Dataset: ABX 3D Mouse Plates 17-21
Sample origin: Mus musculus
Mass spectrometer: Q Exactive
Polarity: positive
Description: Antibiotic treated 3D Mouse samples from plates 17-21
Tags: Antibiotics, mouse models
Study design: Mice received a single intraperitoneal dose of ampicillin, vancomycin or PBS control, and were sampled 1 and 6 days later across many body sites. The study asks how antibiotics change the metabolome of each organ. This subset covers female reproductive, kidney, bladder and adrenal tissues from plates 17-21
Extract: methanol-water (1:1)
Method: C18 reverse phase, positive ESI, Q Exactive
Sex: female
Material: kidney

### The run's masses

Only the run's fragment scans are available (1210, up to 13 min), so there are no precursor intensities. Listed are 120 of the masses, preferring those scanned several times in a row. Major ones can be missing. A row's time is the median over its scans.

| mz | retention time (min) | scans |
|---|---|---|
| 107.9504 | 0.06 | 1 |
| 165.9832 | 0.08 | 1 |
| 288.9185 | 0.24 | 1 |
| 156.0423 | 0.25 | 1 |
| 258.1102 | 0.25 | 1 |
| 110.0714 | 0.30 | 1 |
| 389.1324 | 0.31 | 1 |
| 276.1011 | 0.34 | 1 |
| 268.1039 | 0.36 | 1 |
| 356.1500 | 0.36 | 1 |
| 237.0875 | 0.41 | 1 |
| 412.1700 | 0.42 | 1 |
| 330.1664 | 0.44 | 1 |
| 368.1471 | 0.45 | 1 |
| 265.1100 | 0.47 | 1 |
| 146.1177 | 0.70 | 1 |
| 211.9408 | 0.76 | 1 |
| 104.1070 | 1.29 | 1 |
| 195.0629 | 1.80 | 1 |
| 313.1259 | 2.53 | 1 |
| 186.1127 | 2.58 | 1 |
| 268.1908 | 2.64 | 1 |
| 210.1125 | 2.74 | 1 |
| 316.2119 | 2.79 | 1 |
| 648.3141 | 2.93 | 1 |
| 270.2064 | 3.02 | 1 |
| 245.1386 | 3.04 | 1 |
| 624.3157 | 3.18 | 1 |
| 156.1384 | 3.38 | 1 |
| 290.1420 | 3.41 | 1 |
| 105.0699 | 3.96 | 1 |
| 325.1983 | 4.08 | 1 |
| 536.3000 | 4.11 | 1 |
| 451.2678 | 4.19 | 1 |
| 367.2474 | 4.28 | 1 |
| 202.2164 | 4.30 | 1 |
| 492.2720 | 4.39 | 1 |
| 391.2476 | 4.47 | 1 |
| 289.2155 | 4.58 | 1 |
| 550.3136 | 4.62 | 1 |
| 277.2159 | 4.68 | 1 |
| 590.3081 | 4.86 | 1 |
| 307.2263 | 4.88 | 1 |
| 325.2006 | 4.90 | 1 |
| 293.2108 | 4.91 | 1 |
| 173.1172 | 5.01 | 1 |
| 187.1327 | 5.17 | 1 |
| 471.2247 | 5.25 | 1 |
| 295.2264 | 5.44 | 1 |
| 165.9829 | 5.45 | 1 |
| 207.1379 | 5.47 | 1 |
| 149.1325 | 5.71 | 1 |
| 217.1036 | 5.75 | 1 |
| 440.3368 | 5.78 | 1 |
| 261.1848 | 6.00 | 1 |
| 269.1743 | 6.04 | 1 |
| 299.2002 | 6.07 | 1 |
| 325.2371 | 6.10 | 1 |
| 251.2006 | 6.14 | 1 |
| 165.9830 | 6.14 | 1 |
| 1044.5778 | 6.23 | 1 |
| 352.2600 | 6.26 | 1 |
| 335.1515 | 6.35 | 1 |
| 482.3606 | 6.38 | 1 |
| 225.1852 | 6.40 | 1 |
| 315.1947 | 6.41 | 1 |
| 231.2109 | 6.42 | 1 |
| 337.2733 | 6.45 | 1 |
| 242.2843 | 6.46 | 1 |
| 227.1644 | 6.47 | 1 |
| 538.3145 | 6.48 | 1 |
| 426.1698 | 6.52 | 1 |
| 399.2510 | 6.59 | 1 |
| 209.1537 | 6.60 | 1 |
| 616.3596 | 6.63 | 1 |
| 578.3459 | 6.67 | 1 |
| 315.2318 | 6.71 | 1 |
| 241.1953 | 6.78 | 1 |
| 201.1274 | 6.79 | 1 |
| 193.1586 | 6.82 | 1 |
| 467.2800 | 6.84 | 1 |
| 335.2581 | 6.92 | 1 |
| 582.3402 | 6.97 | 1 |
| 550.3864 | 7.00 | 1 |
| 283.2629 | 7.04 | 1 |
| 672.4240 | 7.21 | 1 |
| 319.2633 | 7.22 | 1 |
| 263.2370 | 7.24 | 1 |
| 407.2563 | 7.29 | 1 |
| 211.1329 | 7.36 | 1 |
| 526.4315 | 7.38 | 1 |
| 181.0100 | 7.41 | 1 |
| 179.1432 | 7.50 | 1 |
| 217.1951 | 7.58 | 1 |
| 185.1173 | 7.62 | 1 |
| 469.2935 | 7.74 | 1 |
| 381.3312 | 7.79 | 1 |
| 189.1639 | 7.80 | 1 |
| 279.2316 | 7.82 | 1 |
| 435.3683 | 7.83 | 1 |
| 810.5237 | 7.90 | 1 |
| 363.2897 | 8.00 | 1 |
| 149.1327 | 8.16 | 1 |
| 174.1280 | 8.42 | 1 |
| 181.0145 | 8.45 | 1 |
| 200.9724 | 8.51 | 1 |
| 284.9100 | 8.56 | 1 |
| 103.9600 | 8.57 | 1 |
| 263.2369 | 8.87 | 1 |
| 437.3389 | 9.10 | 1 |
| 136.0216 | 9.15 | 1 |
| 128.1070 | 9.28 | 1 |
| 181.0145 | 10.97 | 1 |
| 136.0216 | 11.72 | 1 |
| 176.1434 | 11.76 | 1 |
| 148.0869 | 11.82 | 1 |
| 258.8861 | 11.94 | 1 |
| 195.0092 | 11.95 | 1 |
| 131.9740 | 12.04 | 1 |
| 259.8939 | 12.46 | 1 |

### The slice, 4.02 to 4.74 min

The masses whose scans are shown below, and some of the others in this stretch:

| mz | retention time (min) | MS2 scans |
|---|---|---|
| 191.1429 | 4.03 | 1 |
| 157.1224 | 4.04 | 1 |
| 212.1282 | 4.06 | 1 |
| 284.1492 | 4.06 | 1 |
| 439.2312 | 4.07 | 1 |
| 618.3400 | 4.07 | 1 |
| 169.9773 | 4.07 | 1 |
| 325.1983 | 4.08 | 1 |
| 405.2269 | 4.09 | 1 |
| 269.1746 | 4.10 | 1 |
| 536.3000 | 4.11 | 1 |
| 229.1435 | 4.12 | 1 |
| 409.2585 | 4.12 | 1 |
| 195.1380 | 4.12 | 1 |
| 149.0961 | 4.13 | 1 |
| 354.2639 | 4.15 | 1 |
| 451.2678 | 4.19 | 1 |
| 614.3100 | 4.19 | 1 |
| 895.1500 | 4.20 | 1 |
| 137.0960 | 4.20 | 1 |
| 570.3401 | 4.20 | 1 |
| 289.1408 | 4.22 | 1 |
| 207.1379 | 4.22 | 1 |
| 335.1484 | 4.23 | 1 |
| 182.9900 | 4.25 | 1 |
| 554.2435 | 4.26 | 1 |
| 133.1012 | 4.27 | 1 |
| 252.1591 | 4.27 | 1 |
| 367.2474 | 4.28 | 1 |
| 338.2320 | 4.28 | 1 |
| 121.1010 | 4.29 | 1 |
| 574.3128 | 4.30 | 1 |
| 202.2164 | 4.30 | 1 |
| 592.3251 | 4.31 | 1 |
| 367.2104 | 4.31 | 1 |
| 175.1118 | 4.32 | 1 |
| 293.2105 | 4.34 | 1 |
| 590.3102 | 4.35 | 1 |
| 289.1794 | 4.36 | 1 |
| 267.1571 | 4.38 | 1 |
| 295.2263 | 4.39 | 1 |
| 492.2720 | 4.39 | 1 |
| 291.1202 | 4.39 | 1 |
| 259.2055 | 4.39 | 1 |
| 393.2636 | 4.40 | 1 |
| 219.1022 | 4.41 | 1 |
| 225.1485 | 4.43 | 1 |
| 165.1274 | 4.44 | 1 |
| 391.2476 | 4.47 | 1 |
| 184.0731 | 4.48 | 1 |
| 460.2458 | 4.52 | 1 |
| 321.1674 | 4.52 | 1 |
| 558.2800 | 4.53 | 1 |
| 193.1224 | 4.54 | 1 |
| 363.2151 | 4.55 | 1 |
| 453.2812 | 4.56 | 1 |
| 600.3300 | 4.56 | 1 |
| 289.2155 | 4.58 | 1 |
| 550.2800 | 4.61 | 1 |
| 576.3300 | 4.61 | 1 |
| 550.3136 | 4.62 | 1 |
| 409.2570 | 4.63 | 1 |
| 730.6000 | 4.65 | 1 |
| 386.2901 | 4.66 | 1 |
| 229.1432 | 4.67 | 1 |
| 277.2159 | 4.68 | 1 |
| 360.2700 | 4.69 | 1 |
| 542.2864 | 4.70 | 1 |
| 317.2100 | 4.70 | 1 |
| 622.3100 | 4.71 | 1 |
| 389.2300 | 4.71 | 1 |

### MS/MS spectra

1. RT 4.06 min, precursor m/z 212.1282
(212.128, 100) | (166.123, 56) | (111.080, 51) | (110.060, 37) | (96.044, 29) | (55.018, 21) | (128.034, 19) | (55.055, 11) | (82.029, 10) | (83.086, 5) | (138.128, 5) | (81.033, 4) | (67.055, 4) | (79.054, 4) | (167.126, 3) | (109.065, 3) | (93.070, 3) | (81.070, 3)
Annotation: Ion formula C11H18NO3+; adduct and structure open.
Peak assignments:
  m/z 212.128 precursor
  m/z 166.123 C10H16NO+ loss of CH2O2
  m/z 138.128 C9H16N+ loss of C2H2O3
  m/z 128.034 C5H6NO3+ loss of C6H12
  m/z 111.080 C7H11O+
  m/z 110.060 C6H8NO+
  m/z 109.065 C7H9O+
  m/z 96.044 C5H6NO+
  m/z 93.070 C7H9+
  m/z 83.086 C6H11+
  m/z 82.029 C4H4NO+
  m/z 81.070 C6H9+
  m/z 81.033 C5H5O+
  m/z 79.054 C6H7+
  m/z 67.055 C5H7+
  m/z 55.055 C4H7+
  m/z 55.018 C3H3O+

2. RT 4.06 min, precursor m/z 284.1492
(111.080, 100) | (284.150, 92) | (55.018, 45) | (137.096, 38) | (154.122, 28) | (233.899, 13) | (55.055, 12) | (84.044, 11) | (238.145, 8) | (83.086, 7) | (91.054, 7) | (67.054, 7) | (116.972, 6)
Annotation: Ion formula probably C14H22NO5+.
Peak assignments:
  m/z 284.150 precursor
  m/z 154.122 C9H16NO+
  m/z 137.096 C9H13O+
  m/z 111.080 C7H11O+
  m/z 91.054 C7H7+
  m/z 84.044 C4H6NO+
  m/z 83.086 C6H11+
  m/z 67.054 C5H7+
  m/z 55.055 C4H7+
  m/z 55.018 C3H3O+

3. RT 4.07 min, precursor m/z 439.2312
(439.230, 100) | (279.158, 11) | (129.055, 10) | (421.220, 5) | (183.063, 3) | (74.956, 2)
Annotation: C21H36NaO8+; most likely C21H36O8 as [M+Na]+. No structure assigned. A better scan would help confirm this.
Peak assignments:
  m/z 439.230 precursor
  m/z 421.220 C21H34NaO7+ loss of H2O
  m/z 279.158 C14H24NaO4+
  m/z 183.063 C7H12NaO4+
  m/z 129.055 C6H9O3+

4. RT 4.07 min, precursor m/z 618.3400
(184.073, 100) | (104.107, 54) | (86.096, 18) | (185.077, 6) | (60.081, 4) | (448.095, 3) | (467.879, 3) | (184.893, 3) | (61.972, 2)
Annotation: Fragments with one fitting formula: 104.107 C5H14NO+, 86.096 C5H12N+. Often a marker: 104.107 (choline); isomers are possible.

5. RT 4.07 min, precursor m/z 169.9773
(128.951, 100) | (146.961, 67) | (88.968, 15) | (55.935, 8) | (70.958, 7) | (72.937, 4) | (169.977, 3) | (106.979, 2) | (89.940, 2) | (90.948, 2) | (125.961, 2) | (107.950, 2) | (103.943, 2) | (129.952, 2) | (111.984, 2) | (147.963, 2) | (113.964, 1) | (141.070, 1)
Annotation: Likely inorganic or metal-containing ion.

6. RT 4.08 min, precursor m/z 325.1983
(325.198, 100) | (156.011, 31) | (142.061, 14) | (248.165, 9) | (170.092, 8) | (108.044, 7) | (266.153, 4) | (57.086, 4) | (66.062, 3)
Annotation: Fragments with one fitting formula: 170.092 C7H12N3O2+, 142.061 C5H8N3O2+, 108.044 C6H6NO+.

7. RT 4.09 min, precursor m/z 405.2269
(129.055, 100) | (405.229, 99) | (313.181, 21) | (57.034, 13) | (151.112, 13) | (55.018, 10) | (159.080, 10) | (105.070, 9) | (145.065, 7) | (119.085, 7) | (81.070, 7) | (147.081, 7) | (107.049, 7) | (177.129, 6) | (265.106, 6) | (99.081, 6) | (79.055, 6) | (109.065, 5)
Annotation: Ion formula probably C23H33O6+.
Peak assignments:
  m/z 405.229 precursor
  m/z 313.181 C20H25O3+ loss of C3H8O3
  m/z 159.080 C11H11O+
  m/z 151.112 C10H15O+
  m/z 147.081 C10H11O+
  m/z 145.065 C10H9O+
  m/z 129.055 C6H9O3+
  m/z 119.085 C9H11+
  m/z 109.065 C7H9O+
  m/z 107.049 C7H7O+
  m/z 105.070 C8H9+
  m/z 99.081 C6H11O+
  m/z 81.070 C6H9+
  m/z 79.055 C6H7+
  m/z 57.034 C3H5O+
  m/z 55.018 C3H3O+

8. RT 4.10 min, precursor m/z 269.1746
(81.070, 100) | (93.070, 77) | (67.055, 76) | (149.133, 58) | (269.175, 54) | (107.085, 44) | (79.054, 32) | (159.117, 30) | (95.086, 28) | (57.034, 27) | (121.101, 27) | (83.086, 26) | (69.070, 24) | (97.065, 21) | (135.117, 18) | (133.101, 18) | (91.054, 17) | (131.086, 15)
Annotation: Ion formula C15H25O4+; adduct and structure open.
Peak assignments:
  m/z 269.175 precursor
  m/z 159.117 C12H15+
  m/z 149.133 C11H17+
  m/z 135.117 C10H15+
  m/z 133.101 C10H13+
  m/z 131.086 C10H11+
  m/z 121.101 C9H13+
  m/z 107.085 C8H11+
  m/z 97.065 C6H9O+
  m/z 95.086 C7H11+
  m/z 93.070 C7H9+
  m/z 91.054 C7H7+
  m/z 83.086 C6H11+
  m/z 81.070 C6H9+
  m/z 79.054 C6H7+
  m/z 69.070 C5H9+
  m/z 67.055 C5H7+
  m/z 57.034 C3H5O+

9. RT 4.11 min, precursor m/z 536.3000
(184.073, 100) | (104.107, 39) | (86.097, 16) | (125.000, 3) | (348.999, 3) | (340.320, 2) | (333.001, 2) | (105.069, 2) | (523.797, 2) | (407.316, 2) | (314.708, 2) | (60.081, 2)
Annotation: Candidate ion formulas, none certain: C25H47NO9P+, score 0.09. Fragments with one fitting formula: 104.107 C5H14NO+, 86.097 C5H12N+. Often a marker: 104.107 (choline); isomers are possible.

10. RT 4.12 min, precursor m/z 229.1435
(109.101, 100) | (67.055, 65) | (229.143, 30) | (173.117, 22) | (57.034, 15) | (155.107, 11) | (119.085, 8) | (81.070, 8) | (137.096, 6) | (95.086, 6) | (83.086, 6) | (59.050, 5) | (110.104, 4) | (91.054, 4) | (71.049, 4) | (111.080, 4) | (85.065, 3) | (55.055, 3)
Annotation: C12H21O4+; most likely C12H20O4 as [M+H]+. No structure assigned.
Peak assignments:
  m/z 229.143 precursor
  m/z 173.117 C9H17O3+ loss of C3H4O
  m/z 155.107 C9H15O2+ loss of C3H6O2
  m/z 137.096 C9H13O+ loss of C3H8O3
  m/z 119.085 C9H11+
  m/z 109.101 C8H13+
  m/z 95.086 C7H11+
  m/z 83.086 C6H11+
  m/z 81.070 C6H9+
  m/z 67.055 C5H7+
  m/z 59.050 C3H7O+
  m/z 57.034 C3H5O+

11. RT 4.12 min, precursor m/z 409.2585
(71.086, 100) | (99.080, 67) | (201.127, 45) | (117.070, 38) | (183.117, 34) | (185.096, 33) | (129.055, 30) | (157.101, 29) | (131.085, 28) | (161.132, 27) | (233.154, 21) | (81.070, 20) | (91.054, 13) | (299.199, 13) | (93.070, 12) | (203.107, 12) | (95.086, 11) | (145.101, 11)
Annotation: Ion formula C23H37O6+; adduct and structure open. Class: Fatty Acyls.
Peak assignments:
  m/z 233.154 C15H21O2+
  m/z 203.107 C13H15O2+
  m/z 201.127 C14H17O+
  m/z 185.096 C13H13O+
  m/z 183.117 C14H15+
  m/z 161.132 C12H17+
  m/z 157.101 C12H13+
  m/z 145.101 C11H13+
  m/z 131.085 C10H11+
  m/z 129.055 C6H9O3+
  m/z 117.070 C9H9+
  m/z 99.080 C6H11O+
  m/z 95.086 C7H11+
  m/z 93.070 C7H9+
  m/z 91.054 C7H7+
  m/z 81.070 C6H9+
  m/z 71.086 C5H11+

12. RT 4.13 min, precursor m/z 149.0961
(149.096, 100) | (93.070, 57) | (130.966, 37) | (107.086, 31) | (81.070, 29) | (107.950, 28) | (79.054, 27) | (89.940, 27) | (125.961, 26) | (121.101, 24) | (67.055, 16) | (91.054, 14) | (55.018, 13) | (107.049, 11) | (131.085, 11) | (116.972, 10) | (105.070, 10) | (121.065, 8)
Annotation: Ion formula C10H13O+; adduct and structure open.
Peak assignments:
  m/z 149.096 precursor
  m/z 131.085 C10H11+ loss of H2O
  m/z 121.101 C9H13+ loss of CO
  m/z 121.065 C8H9O+ loss of C2H4
  m/z 107.086 C8H11+ loss of C2H2O
  m/z 107.049 C7H7O+ loss of C3H6
  m/z 105.070 C8H9+ loss of C2H4O
  m/z 93.070 C7H9+ loss of C3H4O
  m/z 91.054 C7H7+ loss of C3H6O
  m/z 81.070 C6H9+ loss of C4H4O
  m/z 79.054 C6H7+ loss of C4H6O
  m/z 67.055 C5H7+ loss of C5H6O
  m/z 55.018 C3H3O+ loss of C7H10
Ranked candidates for C10H14O2 [M+H-H2O]+:
  4-cyclohexa-1,5-dien-1-ylbutanoic acid, O=C(O)CCCC1=CCCC=C1: 4%
  not listed: 96%

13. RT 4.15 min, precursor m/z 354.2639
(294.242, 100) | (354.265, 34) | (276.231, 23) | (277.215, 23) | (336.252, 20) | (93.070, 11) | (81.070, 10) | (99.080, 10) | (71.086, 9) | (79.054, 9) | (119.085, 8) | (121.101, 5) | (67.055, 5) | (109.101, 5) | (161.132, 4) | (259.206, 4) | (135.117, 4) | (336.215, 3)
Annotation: Ion formula C20H36NO4+; adduct and structure open.
Peak assignments:
  m/z 354.265 precursor
  m/z 294.242 C18H32NO2+ loss of C2H4O2
  m/z 276.231 C18H30NO+ loss of C2H6O3
  m/z 161.132 C12H17+
  m/z 121.101 C9H13+
  m/z 119.085 C9H11+
  m/z 109.101 C8H13+
  m/z 99.080 C6H11O+
  m/z 93.070 C7H9+
  m/z 81.070 C6H9+
  m/z 79.054 C6H7+
  m/z 71.086 C5H11+
  m/z 67.055 C5H7+

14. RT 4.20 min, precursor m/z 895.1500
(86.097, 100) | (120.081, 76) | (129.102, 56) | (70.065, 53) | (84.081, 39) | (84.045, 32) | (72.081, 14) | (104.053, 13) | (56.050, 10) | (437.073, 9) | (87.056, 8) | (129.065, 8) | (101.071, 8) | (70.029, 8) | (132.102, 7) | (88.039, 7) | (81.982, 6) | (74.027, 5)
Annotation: Fragments with one fitting formula: 132.102 C6H14NO2+, 129.065 C5H9N2O2+, 120.081 C8H10N+, 101.071 C4H9N2O+, 88.039 C3H6NO2+, 87.056 C3H7N2O+, 86.097 C5H12N+, 84.081 C5H10N+, 84.045 C4H6NO+, 72.081 C4H10N+, 70.065 C4H8N+, 70.029 C3H4NO+, 56.050 C3H6N+. Often a marker: 120.081 (phenylalanine immonium), 86.097 (leucine or isoleucine immonium), 84.081 (lysine or pipecolate immonium); isomers are possible.

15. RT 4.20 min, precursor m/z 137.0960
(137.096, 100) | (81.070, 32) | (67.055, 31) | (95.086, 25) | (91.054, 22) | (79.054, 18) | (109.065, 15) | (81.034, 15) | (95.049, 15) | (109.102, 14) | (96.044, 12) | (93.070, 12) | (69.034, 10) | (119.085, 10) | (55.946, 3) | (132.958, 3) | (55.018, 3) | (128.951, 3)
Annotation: Ion formula C9H13O+; adduct and structure open.
Peak assignments:
  m/z 137.096 precursor
  m/z 119.085 C9H11+ loss of H2O
  m/z 109.102 C8H13+ loss of CO
  m/z 109.065 C7H9O+ loss of C2H4
  m/z 95.086 C7H11+ loss of C2H2O
  m/z 95.049 C6H7O+ loss of C3H6
  m/z 93.070 C7H9+ loss of C2H4O
  m/z 91.054 C7H7+ loss of C2H6O
  m/z 81.070 C6H9+ loss of C3H4O
  m/z 81.034 C5H5O+ loss of C4H8
  m/z 79.054 C6H7+ loss of C3H6O
  m/z 69.034 C4H5O+ loss of C5H8
  m/z 67.055 C5H7+ loss of C4H6O
  m/z 55.018 C3H3O+ loss of C6H10

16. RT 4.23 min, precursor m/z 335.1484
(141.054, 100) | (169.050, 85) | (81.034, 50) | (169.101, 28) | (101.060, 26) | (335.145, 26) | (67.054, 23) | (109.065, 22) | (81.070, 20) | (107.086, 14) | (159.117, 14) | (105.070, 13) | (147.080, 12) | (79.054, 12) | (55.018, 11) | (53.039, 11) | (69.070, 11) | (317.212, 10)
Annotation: Ion formula probably C18H23O6+.
Peak assignments:
  m/z 169.101 C13H13+
  m/z 169.050 C8H9O4+
  m/z 159.117 C12H15+
  m/z 147.080 C10H11O+
  m/z 141.054 C7H9O3+
  m/z 109.065 C7H9O+
  m/z 107.086 C8H11+
  m/z 105.070 C8H9+
  m/z 101.060 C5H9O2+
  m/z 81.070 C6H9+
  m/z 81.034 C5H5O+
  m/z 79.054 C6H7+
  m/z 69.070 C5H9+
  m/z 67.054 C5H7+
  m/z 55.018 C3H3O+
  m/z 53.039 C4H5+

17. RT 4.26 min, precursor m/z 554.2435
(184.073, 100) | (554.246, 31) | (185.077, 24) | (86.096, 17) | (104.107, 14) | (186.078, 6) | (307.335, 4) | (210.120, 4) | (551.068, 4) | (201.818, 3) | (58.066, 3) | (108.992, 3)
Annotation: Fragments with one fitting formula: 104.107 C5H14NO+, 86.096 C5H12N+.

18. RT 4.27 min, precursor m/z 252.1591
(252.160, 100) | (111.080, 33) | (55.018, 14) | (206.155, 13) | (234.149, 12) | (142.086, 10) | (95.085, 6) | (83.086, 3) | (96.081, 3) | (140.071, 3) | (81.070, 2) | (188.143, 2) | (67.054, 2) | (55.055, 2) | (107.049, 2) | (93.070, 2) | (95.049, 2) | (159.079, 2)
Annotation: C14H22NO3+; most likely C14H21NO3 as [M+H]+. No structure assigned.
Peak assignments:
  m/z 252.160 precursor
  m/z 234.149 C14H20NO2+ loss of H2O
  m/z 206.155 C13H20NO+ loss of CH2O2
  m/z 188.143 C13H18N+ loss of CH2O2 + H2O
  m/z 142.086 C7H12NO2+
  m/z 140.071 C7H10NO2+
  m/z 111.080 C7H11O+
  m/z 107.049 C7H7O+
  m/z 96.081 C6H10N+
  m/z 95.085 C7H11+
  m/z 95.049 C6H7O+
  m/z 93.070 C7H9+
  m/z 83.086 C6H11+
  m/z 81.070 C6H9+
  m/z 67.054 C5H7+
  m/z 55.055 C4H7+
  m/z 55.018 C3H3O+

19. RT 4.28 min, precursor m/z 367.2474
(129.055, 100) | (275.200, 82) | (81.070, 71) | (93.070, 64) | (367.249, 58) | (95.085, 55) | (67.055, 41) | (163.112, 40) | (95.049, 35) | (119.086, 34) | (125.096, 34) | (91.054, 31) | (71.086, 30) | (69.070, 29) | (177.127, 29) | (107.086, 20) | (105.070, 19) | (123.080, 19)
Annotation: Ion formula C21H35O5+; adduct and structure open.
Peak assignments:
  m/z 367.249 precursor
  m/z 275.200 C18H27O2+ loss of C3H8O3
  m/z 177.127 C12H17O+
  m/z 163.112 C11H15O+
  m/z 129.055 C6H9O3+
  m/z 125.096 C8H13O+
  m/z 123.080 C8H11O+
  m/z 119.086 C9H11+
  m/z 107.086 C8H11+
  m/z 105.070 C8H9+
  m/z 95.085 C7H11+
  m/z 95.049 C6H7O+
  m/z 93.070 C7H9+
  m/z 91.054 C7H7+
  m/z 81.070 C6H9+
  m/z 71.086 C5H11+
  m/z 69.070 C5H9+
  m/z 67.055 C5H7+

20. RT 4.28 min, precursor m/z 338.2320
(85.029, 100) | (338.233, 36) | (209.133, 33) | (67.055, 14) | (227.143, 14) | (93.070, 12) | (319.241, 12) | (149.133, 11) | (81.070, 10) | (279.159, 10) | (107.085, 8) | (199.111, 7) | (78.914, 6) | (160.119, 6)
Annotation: Ion formula C19H32NO4+; adduct and structure open. Class: Fatty Acyls.
Peak assignments:
  m/z 338.233 precursor
  m/z 279.159 C16H23O4+ loss of C3H9N
  m/z 227.143 C16H19O+
  m/z 209.133 C16H17+
  m/z 149.133 C11H17+
  m/z 107.085 C8H11+
  m/z 93.070 C7H9+
  m/z 85.029 C4H5O2+
  m/z 81.070 C6H9+
  m/z 67.055 C5H7+

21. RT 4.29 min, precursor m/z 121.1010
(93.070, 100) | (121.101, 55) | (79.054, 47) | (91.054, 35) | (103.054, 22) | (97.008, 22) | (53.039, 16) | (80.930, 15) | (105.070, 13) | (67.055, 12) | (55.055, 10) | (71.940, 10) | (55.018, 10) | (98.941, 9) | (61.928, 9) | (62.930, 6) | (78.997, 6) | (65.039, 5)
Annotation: Ion formula C9H13+; adduct and structure open.
Peak assignments:
  m/z 121.101 precursor
  m/z 105.070 C8H9+ loss of CH4
  m/z 93.070 C7H9+ loss of C2H4
  m/z 91.054 C7H7+ loss of C2H6
  m/z 79.054 C6H7+ loss of C3H6
  m/z 67.055 C5H7+ loss of C4H6
  m/z 65.039 C5H5+ loss of C4H8
  m/z 55.055 C4H7+ loss of C5H6
  m/z 53.039 C4H5+ loss of C5H8
Ranked candidates for C9H14O [M+H-H2O]+:
  cyclonona-2,6-dien-1-ol, OC1C=CCCC=CCC1: 5%
  nona-3,5,7-trien-2-ol, CC=CC=CC=CC(C)O: 3%
  not listed: 92%

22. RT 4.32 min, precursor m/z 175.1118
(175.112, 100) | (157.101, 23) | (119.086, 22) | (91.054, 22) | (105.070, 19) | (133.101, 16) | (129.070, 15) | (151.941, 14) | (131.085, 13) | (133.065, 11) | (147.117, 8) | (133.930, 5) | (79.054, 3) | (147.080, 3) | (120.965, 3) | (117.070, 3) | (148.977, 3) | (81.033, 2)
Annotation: Ion formula C12H15O+; adduct and structure open.
Peak assignments:
  m/z 175.112 precursor
  m/z 157.101 C12H13+ loss of H2O
  m/z 147.117 C11H15+ loss of CO
  m/z 147.080 C10H11O+ loss of C2H4
  m/z 133.101 C10H13+ loss of C2H2O
  m/z 133.065 C9H9O+ loss of C3H6
  m/z 131.085 C10H11+ loss of C2H4O
  m/z 129.070 C10H9+ loss of C2H6O
  m/z 119.086 C9H11+ loss of C3H4O
  m/z 117.070 C9H9+ loss of C3H6O
  m/z 105.070 C8H9+ loss of C4H6O
  m/z 91.054 C7H7+ loss of C5H8O
  m/z 81.033 C5H5O+ loss of C7H10
  m/z 79.054 C6H7+ loss of C6H8O

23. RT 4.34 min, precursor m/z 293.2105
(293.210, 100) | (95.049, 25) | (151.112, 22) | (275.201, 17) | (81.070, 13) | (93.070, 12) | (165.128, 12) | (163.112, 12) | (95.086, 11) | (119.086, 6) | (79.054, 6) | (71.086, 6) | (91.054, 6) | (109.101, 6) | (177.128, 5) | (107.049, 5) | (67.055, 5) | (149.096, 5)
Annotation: Ion formula C18H29O3+; adduct and structure open.
Peak assignments:
  m/z 293.210 precursor
  m/z 275.201 C18H27O2+ loss of H2O
  m/z 177.128 C12H17O+
  m/z 165.128 C11H17O+
  m/z 163.112 C11H15O+
  m/z 151.112 C10H15O+
  m/z 149.096 C10H13O+
  m/z 119.086 C9H11+
  m/z 109.101 C8H13+
  m/z 107.049 C7H7O+
  m/z 95.086 C7H11+
  m/z 95.049 C6H7O+
  m/z 93.070 C7H9+
  m/z 91.054 C7H7+
  m/z 81.070 C6H9+
  m/z 79.054 C6H7+
  m/z 71.086 C5H11+
  m/z 67.055 C5H7+

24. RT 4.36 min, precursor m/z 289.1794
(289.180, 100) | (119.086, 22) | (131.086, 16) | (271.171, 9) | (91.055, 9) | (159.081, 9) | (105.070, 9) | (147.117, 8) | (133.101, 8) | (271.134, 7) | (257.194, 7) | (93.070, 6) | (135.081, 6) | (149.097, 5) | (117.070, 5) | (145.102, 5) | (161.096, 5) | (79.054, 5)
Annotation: Ion formula C18H25O3+; adduct and structure open.
Peak assignments:
  m/z 289.180 precursor
  m/z 161.096 C11H13O+
  m/z 159.081 C11H11O+
  m/z 149.097 C10H13O+
  m/z 147.117 C11H15+
  m/z 145.102 C11H13+
  m/z 135.081 C9H11O+
  m/z 133.101 C10H13+
  m/z 131.086 C10H11+
  m/z 119.086 C9H11+
  m/z 117.070 C9H9+
  m/z 105.070 C8H9+
  m/z 93.070 C7H9+
  m/z 91.055 C7H7+
  m/z 79.054 C6H7+

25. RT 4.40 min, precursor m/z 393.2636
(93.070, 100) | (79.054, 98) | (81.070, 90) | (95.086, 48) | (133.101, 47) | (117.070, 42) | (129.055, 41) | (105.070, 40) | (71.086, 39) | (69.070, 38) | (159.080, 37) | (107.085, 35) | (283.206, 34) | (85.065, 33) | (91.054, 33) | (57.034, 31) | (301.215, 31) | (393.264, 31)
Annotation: Ion formula C23H37O5+; adduct and structure open.
Peak assignments:
  m/z 393.264 precursor
  m/z 301.215 C20H29O2+ loss of C3H8O3
  m/z 283.206 C20H27O+
  m/z 159.080 C11H11O+
  m/z 133.101 C10H13+
  m/z 129.055 C6H9O3+
  m/z 117.070 C9H9+
  m/z 107.085 C8H11+
  m/z 105.070 C8H9+
  m/z 95.086 C7H11+
  m/z 93.070 C7H9+
  m/z 91.054 C7H7+
  m/z 85.065 C5H9O+
  m/z 81.070 C6H9+
  m/z 79.054 C6H7+
  m/z 71.086 C5H11+
  m/z 69.070 C5H9+
  m/z 57.034 C3H5O+

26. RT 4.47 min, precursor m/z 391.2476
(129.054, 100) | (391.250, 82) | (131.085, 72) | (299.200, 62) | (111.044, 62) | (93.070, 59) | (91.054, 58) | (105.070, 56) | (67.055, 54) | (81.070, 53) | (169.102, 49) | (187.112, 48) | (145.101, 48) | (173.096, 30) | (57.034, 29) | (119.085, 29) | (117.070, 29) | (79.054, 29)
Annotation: Ion formula C23H35O5+; adduct and structure open.
Peak assignments:
  m/z 391.250 precursor
  m/z 299.200 C20H27O2+ loss of C3H8O3
  m/z 187.112 C13H15O+
  m/z 173.096 C12H13O+
  m/z 169.102 C13H13+
  m/z 145.101 C11H13+
  m/z 131.085 C10H11+
  m/z 129.054 C6H9O3+
  m/z 119.085 C9H11+
  m/z 117.070 C9H9+
  m/z 111.044 C6H7O2+
  m/z 105.070 C8H9+
  m/z 93.070 C7H9+
  m/z 91.054 C7H7+
  m/z 81.070 C6H9+
  m/z 79.054 C6H7+
  m/z 67.055 C5H7+
  m/z 57.034 C3H5O+

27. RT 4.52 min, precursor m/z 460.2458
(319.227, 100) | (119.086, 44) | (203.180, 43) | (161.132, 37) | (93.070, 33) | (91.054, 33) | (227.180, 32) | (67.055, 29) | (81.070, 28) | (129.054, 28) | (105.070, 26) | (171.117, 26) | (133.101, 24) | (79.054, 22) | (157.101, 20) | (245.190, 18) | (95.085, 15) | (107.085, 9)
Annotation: [M+H]+ of LPE 17:4, C22H38NO7P (rule-based lipid annotation).
Peak assignments:
  m/z 319.227 C20H31O3+
  m/z 245.190 C17H25O+
  m/z 227.180 C17H23+
  m/z 203.180 C15H23+
  m/z 171.117 C13H15+
  m/z 161.132 C12H17+
  m/z 157.101 C12H13+
  m/z 133.101 C10H13+
  m/z 129.054 C6H9O3+
  m/z 119.086 C9H11+
  m/z 107.085 C8H11+
  m/z 105.070 C8H9+
  m/z 95.085 C7H11+
  m/z 93.070 C7H9+
  m/z 91.054 C7H7+
  m/z 81.070 C6H9+
  m/z 79.054 C6H7+
  m/z 67.055 C5H7+

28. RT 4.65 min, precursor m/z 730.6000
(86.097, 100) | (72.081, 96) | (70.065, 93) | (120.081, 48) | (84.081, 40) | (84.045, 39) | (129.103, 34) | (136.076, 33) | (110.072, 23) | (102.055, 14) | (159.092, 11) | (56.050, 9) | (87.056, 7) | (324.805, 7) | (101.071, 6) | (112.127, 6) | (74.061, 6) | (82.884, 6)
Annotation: Fragments with one fitting formula: 159.092 C10H11N2+, 129.103 C6H13N2O+, 120.081 C8H10N+, 102.055 C4H8NO2+, 101.071 C4H9N2O+, 87.056 C3H7N2O+, 86.097 C5H12N+, 84.081 C5H10N+, 84.045 C4H6NO+, 74.061 C3H8NO+, 72.081 C4H10N+, 70.065 C4H8N+, 56.050 C3H6N+. Often a marker: 120.081 (phenylalanine immonium), 86.097 (leucine or isoleucine immonium), 84.081 (lysine or pipecolate immonium); isomers are possible.

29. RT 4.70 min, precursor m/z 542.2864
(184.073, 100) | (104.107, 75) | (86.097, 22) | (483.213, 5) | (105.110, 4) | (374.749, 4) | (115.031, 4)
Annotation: Candidate ion formulas, none certain: C29H40N3O7+, score 0.19. Fragments with one fitting formula: 104.107 C5H14NO+, 86.097 C5H12N+. Often a marker: 104.107 (choline); isomers are possible.

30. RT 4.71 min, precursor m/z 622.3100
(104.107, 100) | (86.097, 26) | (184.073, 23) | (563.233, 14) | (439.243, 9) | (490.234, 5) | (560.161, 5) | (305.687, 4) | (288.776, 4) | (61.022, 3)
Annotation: Tentatively the lipid PC 22:5;O (C30H50NO9P, [M+Na]+).
Peak assignments:
  m/z 490.234 C24H38NNaO6P+
  m/z 439.243 C18H41NaO8P+
  m/z 104.107 C5H14NO+
  m/z 86.097 C5H12N+

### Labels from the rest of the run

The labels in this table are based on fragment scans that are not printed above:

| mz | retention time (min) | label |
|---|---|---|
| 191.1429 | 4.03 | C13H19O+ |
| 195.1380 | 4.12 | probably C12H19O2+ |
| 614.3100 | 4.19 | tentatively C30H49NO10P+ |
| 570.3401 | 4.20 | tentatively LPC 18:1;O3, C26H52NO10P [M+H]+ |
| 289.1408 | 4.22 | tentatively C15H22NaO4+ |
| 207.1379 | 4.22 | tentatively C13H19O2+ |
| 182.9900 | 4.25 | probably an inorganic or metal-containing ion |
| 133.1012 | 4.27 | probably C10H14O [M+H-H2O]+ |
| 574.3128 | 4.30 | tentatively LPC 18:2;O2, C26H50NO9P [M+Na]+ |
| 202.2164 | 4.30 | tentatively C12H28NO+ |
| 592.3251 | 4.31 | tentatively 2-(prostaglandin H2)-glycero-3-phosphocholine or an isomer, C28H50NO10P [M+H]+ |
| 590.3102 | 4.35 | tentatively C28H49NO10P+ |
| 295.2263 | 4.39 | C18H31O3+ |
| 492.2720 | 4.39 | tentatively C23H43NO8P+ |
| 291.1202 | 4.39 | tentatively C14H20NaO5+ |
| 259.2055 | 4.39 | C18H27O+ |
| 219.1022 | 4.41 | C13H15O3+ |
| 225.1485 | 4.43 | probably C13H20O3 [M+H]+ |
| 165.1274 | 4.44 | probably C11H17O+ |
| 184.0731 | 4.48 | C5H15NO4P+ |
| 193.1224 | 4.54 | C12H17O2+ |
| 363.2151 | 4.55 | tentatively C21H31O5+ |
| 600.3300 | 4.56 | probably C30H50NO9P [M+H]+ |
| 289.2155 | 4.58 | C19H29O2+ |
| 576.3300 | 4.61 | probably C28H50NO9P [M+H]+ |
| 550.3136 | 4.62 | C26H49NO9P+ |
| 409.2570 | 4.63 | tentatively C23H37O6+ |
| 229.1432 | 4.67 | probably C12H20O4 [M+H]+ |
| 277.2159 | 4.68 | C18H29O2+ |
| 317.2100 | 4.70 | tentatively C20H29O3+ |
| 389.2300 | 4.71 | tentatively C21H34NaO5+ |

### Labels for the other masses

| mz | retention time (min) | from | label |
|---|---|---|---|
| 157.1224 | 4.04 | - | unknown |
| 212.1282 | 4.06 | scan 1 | C11H18NO3+ |
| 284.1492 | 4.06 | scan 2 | tentatively C14H22NO5+ |
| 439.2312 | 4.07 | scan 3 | probably C21H36O8 [M+Na]+ |
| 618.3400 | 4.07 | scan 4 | unknown |
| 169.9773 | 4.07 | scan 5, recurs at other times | probably an inorganic or metal-containing ion (perhaps background, or a peak's tail) |
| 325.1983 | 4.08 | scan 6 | unknown |
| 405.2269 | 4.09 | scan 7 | tentatively C23H33O6+ |
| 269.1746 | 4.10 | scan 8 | C15H25O4+ |
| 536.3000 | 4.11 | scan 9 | unknown |
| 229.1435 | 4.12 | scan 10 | probably C12H20O4 [M+H]+ |
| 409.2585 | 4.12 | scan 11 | C23H37O6+ |
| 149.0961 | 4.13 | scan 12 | C10H13O+ |
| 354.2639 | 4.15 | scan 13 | C20H36NO4+ |
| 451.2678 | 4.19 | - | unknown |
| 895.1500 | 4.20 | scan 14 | unknown |
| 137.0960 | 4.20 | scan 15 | C9H13O+ |
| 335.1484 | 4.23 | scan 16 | tentatively C18H23O6+ |
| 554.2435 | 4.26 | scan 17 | unknown |
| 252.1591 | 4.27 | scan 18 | probably C14H21NO3 [M+H]+ |
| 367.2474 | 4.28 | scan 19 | C21H35O5+ |
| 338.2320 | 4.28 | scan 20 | C19H32NO4+ |
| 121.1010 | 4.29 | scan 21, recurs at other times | C9H13+ (perhaps background, or a peak's tail) |
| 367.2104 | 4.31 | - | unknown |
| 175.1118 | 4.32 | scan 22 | C12H15O+ |
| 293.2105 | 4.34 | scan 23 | C18H29O3+ |
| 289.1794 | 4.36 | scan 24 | C18H25O3+ |
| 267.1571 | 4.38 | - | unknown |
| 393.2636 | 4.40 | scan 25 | C23H37O5+ |
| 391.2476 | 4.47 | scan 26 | C23H35O5+ |
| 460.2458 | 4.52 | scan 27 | LPE 17:4, C22H38NO7P [M+H]+ |
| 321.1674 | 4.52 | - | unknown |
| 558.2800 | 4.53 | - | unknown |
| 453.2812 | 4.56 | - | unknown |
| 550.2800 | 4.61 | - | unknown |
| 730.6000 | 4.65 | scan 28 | unknown |
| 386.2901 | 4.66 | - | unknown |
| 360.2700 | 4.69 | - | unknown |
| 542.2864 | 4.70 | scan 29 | unknown |
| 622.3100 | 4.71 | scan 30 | tentatively PC 22:5;O, C30H50NO9P [M+Na]+ |